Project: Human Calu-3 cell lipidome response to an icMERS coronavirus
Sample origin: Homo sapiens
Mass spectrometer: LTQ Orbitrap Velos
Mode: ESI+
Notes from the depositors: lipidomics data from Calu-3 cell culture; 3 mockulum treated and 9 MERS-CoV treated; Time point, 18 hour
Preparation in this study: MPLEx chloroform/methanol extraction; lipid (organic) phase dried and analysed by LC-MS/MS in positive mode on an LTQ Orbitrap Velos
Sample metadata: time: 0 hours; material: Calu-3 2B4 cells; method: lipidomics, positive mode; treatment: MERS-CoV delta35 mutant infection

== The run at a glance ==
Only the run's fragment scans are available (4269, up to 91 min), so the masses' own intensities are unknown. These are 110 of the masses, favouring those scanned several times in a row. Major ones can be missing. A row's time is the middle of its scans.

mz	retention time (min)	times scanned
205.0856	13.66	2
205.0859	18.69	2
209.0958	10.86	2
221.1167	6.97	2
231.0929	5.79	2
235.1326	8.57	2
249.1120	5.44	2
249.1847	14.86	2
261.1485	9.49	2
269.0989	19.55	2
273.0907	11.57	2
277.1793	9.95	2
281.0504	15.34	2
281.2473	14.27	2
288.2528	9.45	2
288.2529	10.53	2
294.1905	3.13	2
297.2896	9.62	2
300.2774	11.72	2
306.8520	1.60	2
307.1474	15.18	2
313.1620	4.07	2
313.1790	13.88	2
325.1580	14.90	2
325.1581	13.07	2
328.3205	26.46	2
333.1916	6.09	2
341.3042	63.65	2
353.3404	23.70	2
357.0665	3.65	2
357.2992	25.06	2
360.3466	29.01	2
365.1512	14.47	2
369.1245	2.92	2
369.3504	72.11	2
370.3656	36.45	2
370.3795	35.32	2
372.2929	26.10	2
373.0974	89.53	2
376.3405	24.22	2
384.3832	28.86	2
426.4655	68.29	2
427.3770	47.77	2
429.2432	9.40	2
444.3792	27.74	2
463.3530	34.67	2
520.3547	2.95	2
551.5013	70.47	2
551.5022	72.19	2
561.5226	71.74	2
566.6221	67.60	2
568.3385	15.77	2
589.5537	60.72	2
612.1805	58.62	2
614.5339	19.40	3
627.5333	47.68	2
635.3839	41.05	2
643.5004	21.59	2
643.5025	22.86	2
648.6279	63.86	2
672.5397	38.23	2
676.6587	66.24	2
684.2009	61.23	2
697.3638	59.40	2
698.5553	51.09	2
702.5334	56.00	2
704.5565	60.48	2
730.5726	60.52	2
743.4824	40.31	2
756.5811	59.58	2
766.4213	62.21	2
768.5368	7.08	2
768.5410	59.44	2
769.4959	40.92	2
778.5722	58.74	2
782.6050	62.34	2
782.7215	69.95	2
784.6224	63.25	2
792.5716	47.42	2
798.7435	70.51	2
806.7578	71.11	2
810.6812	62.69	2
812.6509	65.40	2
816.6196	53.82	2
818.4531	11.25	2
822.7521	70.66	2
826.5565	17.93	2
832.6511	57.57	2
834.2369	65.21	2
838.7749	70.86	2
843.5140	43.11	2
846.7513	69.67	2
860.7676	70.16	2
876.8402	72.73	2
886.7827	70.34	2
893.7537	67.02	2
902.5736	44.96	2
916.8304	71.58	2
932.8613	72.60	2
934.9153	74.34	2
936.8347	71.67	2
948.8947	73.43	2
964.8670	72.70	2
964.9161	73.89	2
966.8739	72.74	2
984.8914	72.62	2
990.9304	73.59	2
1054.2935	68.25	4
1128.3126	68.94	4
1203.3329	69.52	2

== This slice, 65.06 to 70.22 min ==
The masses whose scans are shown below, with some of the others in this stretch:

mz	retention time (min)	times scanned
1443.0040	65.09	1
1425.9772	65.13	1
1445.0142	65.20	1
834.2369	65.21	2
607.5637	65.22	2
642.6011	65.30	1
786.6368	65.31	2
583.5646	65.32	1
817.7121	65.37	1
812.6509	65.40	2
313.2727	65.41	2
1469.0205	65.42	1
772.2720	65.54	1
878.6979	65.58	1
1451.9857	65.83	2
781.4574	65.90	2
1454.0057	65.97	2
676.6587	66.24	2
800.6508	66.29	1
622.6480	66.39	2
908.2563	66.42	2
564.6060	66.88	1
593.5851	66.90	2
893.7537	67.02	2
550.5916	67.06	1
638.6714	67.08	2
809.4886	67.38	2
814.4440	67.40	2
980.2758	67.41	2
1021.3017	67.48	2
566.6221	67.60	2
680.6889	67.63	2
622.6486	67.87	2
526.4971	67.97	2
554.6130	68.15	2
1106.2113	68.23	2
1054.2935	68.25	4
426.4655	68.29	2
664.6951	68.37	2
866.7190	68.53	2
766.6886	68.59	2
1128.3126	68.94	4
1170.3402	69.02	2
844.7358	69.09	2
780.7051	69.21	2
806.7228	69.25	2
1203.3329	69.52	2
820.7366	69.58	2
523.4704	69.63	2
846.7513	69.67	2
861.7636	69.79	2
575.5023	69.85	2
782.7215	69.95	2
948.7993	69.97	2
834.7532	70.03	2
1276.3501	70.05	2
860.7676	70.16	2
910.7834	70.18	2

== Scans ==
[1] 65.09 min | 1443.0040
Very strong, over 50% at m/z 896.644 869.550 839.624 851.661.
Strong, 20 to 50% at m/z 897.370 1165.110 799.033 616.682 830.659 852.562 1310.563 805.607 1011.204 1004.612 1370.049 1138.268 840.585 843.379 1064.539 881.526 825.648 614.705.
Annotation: Best ion formula, uncertain: C79H146NO17P2+. This scan alone may not settle the call. Much of the strong signal is not assigned to this ion.

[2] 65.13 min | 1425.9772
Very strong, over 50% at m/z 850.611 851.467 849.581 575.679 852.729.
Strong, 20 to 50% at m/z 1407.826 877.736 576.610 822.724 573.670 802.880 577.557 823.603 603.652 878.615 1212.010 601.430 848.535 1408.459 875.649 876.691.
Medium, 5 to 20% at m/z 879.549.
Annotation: Best ion formula, uncertain: C79H143O17P2+. This ion alone may not settle the call. Much of the strong signal is not assigned to this ion.

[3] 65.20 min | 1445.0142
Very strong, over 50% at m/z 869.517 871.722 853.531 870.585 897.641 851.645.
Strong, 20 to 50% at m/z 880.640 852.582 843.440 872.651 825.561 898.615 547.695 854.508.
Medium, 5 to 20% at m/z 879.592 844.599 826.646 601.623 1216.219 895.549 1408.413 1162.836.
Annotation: Best ion formula, uncertain: C79H146NO17P2+. What was isolated is the M+2 isotope of that ion.

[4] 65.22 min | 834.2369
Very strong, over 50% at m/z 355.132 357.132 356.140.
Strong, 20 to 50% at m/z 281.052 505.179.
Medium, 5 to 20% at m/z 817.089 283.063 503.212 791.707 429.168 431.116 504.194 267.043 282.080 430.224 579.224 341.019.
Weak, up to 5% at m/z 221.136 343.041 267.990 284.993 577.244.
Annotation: Reads as siloxane background ion. This scan alone may not settle the call.

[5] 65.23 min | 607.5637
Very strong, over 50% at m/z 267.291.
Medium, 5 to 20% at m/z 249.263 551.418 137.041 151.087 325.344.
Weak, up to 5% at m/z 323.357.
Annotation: The ion is C39H75O4+. This scan alone may not settle the call.

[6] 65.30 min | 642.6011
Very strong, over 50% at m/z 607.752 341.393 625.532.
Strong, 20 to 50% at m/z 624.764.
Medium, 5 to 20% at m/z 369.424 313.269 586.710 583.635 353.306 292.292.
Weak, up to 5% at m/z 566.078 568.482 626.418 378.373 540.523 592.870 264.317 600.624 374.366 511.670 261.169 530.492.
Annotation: Best ion formula, uncertain: C39H80NO5+.

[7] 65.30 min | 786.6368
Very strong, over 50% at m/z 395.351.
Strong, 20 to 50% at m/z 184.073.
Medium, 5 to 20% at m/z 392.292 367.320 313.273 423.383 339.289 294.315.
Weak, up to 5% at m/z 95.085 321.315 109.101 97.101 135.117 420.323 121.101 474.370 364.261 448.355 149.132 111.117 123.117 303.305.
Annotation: Tentatively the lipid PE O-40:2 (C45H88NO7P, [M+H]+).
Assigned peaks:
- 184.073: C5H15NO4P+
- 294.315: C20H40N+
- 313.273: C19H37O3+
- 339.289: C21H39O3+
- 367.320: C23H43O3+
- 392.292: C20H43NO4P+
- 395.351: C25H47O3+
- 423.383: C27H51O3+

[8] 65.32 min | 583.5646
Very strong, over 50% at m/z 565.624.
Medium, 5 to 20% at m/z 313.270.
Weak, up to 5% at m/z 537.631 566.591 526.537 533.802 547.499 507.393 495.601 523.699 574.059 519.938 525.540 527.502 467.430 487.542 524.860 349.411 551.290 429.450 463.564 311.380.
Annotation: Best ion formula, uncertain: C37H75O4+. This scan alone may not settle the call. Much of the strong signal is not assigned to this ion.

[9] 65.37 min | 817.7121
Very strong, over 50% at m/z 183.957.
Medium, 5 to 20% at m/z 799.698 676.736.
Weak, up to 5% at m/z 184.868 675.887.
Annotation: Best ion formula, uncertain: C47H98N2O6P+. This scan alone may not settle the call.

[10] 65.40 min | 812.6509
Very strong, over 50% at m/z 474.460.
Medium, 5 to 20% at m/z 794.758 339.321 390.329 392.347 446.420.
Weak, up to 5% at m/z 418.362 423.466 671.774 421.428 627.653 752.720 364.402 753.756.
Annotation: The ion is C47H91NO7P+. This scan alone may not settle the call.

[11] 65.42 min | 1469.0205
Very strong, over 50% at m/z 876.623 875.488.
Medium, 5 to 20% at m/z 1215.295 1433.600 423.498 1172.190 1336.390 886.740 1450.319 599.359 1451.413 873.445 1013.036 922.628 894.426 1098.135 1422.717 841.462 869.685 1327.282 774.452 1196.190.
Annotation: Best ion formula, uncertain: C81H148NO17P2+. This scan alone may not settle the call. Much of the strong signal is not assigned to this ion.

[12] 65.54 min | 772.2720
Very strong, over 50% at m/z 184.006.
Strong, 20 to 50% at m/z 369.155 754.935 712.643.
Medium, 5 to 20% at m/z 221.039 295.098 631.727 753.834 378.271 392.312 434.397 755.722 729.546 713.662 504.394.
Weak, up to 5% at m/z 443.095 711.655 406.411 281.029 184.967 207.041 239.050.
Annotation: Reads as siloxane background ion. This scan alone may not settle the call.

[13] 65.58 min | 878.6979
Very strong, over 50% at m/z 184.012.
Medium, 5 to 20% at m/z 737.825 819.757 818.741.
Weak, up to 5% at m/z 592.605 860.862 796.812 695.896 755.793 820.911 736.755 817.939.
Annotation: Best ion formula, uncertain: C52H97NO7P+. This scan alone may not settle the call.

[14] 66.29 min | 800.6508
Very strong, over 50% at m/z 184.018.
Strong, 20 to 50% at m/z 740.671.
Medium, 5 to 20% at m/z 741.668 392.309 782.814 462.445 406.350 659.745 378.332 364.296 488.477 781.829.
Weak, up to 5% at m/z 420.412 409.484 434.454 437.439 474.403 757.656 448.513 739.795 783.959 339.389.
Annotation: Best ion formula, uncertain: C46H91NO7P+. Much of the strong signal is not assigned to this ion.

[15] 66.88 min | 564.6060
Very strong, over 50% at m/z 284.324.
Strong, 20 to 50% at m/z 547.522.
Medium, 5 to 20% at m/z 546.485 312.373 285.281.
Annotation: The ion is C38H78NO+. This scan alone may not settle the call.

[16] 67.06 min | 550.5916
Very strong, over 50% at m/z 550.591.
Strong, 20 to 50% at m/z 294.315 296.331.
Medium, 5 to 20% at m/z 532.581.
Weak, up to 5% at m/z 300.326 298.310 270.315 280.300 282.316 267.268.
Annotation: The ion is C37H76NO+.
Assigned peaks:
- 270.315: C18H40N+
- 294.315: C20H40N+
- 296.331: C20H42N+
- 298.310: C19H40NO+
- 300.326: C19H42NO+
- 532.581: C37H74N+ (H2O lost)
- 550.591: precursor

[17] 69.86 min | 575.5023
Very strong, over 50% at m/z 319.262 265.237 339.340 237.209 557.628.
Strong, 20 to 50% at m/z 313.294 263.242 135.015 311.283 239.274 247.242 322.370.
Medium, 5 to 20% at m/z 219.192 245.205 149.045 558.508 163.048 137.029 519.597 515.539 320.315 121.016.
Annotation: Best ion formula, uncertain: C37H67O4+.

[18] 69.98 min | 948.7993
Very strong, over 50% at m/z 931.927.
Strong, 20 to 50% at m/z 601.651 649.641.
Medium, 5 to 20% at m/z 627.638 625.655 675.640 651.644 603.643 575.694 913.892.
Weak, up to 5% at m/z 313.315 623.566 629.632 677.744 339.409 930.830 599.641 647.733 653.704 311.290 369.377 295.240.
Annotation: Best ion formula, uncertain: C61H106NO6+.

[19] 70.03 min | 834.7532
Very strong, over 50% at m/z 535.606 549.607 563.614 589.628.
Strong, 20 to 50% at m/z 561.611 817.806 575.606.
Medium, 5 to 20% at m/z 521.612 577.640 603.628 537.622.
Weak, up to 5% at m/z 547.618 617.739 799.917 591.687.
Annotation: Best ion formula, uncertain: C52H100NO6+. This scan alone may not settle the call.
Assigned peaks:
- 547.618: C39H79+
- 563.614: C39H79O+
- 589.628: C41H81O+

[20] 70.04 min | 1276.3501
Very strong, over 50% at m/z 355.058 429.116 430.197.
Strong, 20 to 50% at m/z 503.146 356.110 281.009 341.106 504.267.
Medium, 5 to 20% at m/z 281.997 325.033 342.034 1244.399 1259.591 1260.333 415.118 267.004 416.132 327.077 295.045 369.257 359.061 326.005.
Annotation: Reads as siloxane background ion. This scan alone may not settle the call.

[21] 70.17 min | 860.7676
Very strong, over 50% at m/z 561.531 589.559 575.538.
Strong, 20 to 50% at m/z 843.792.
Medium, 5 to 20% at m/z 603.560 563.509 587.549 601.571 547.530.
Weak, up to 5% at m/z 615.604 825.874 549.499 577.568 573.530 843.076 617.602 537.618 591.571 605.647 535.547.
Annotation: Best ion formula, uncertain: C54H102NO6+. This scan alone may not settle the call.

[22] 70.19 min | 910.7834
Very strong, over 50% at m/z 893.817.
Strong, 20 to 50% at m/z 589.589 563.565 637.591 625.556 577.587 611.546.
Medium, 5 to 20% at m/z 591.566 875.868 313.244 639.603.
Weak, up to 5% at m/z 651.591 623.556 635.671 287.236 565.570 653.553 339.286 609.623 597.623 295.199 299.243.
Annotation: Best ion formula, uncertain: C58H104NO6+.

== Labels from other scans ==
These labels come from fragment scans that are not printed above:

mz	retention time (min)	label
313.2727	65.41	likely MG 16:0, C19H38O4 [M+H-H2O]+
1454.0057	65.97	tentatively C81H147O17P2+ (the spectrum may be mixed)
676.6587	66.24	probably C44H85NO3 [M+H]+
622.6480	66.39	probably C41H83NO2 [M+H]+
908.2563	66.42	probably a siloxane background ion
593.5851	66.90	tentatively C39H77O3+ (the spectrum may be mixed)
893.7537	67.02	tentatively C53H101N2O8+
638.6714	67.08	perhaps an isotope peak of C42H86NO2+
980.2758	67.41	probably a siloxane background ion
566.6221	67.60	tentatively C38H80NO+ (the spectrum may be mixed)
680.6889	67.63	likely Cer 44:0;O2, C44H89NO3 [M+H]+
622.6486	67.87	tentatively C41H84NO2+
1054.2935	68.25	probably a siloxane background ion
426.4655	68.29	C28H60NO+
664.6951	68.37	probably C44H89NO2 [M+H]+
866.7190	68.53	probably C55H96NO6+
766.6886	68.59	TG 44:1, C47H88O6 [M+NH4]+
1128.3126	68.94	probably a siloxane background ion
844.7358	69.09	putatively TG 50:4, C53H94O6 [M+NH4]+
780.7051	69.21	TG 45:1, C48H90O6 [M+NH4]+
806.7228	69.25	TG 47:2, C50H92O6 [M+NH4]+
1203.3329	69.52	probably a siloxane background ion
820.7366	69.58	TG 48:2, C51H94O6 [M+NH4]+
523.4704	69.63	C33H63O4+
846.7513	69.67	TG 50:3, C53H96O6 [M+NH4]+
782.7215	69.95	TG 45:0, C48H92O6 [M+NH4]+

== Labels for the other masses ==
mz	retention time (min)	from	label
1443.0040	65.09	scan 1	tentatively C79H146NO17P2+ (the spectrum may be mixed)
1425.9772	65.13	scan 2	tentatively C79H143O17P2+ (the spectrum may be mixed)
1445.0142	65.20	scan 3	perhaps an isotope peak of C79H146NO17P2+
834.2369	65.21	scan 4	probably a siloxane background ion
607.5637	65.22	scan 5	probably C39H75O4+
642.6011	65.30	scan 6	tentatively C39H80NO5+
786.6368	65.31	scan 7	tentatively PE O-40:2, C45H88NO7P [M+H]+
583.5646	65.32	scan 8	tentatively C37H75O4+ (the spectrum may be mixed)
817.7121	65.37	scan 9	tentatively C47H98N2O6P+
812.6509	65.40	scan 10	probably C47H91NO7P+
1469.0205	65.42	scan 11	tentatively C81H148NO17P2+ (the spectrum may be mixed)
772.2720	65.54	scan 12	probably a siloxane background ion
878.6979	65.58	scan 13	tentatively C52H97NO7P+
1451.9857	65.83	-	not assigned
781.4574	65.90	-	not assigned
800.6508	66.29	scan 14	tentatively C46H91NO7P+ (the spectrum may be mixed)
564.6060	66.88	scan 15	probably C38H78NO+
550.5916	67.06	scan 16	C37H76NO+
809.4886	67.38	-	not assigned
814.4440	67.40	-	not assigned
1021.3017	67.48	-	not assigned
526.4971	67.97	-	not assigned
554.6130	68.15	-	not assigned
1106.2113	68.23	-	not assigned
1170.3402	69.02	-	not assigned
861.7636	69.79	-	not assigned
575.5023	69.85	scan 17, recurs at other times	tentatively C37H67O4+ (perhaps background, or a peak's tail)
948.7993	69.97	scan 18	tentatively C61H106NO6+
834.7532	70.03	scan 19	tentatively C52H100NO6+
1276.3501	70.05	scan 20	probably a siloxane background ion
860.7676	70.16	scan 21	tentatively C54H102NO6+
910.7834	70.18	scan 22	tentatively C58H104NO6+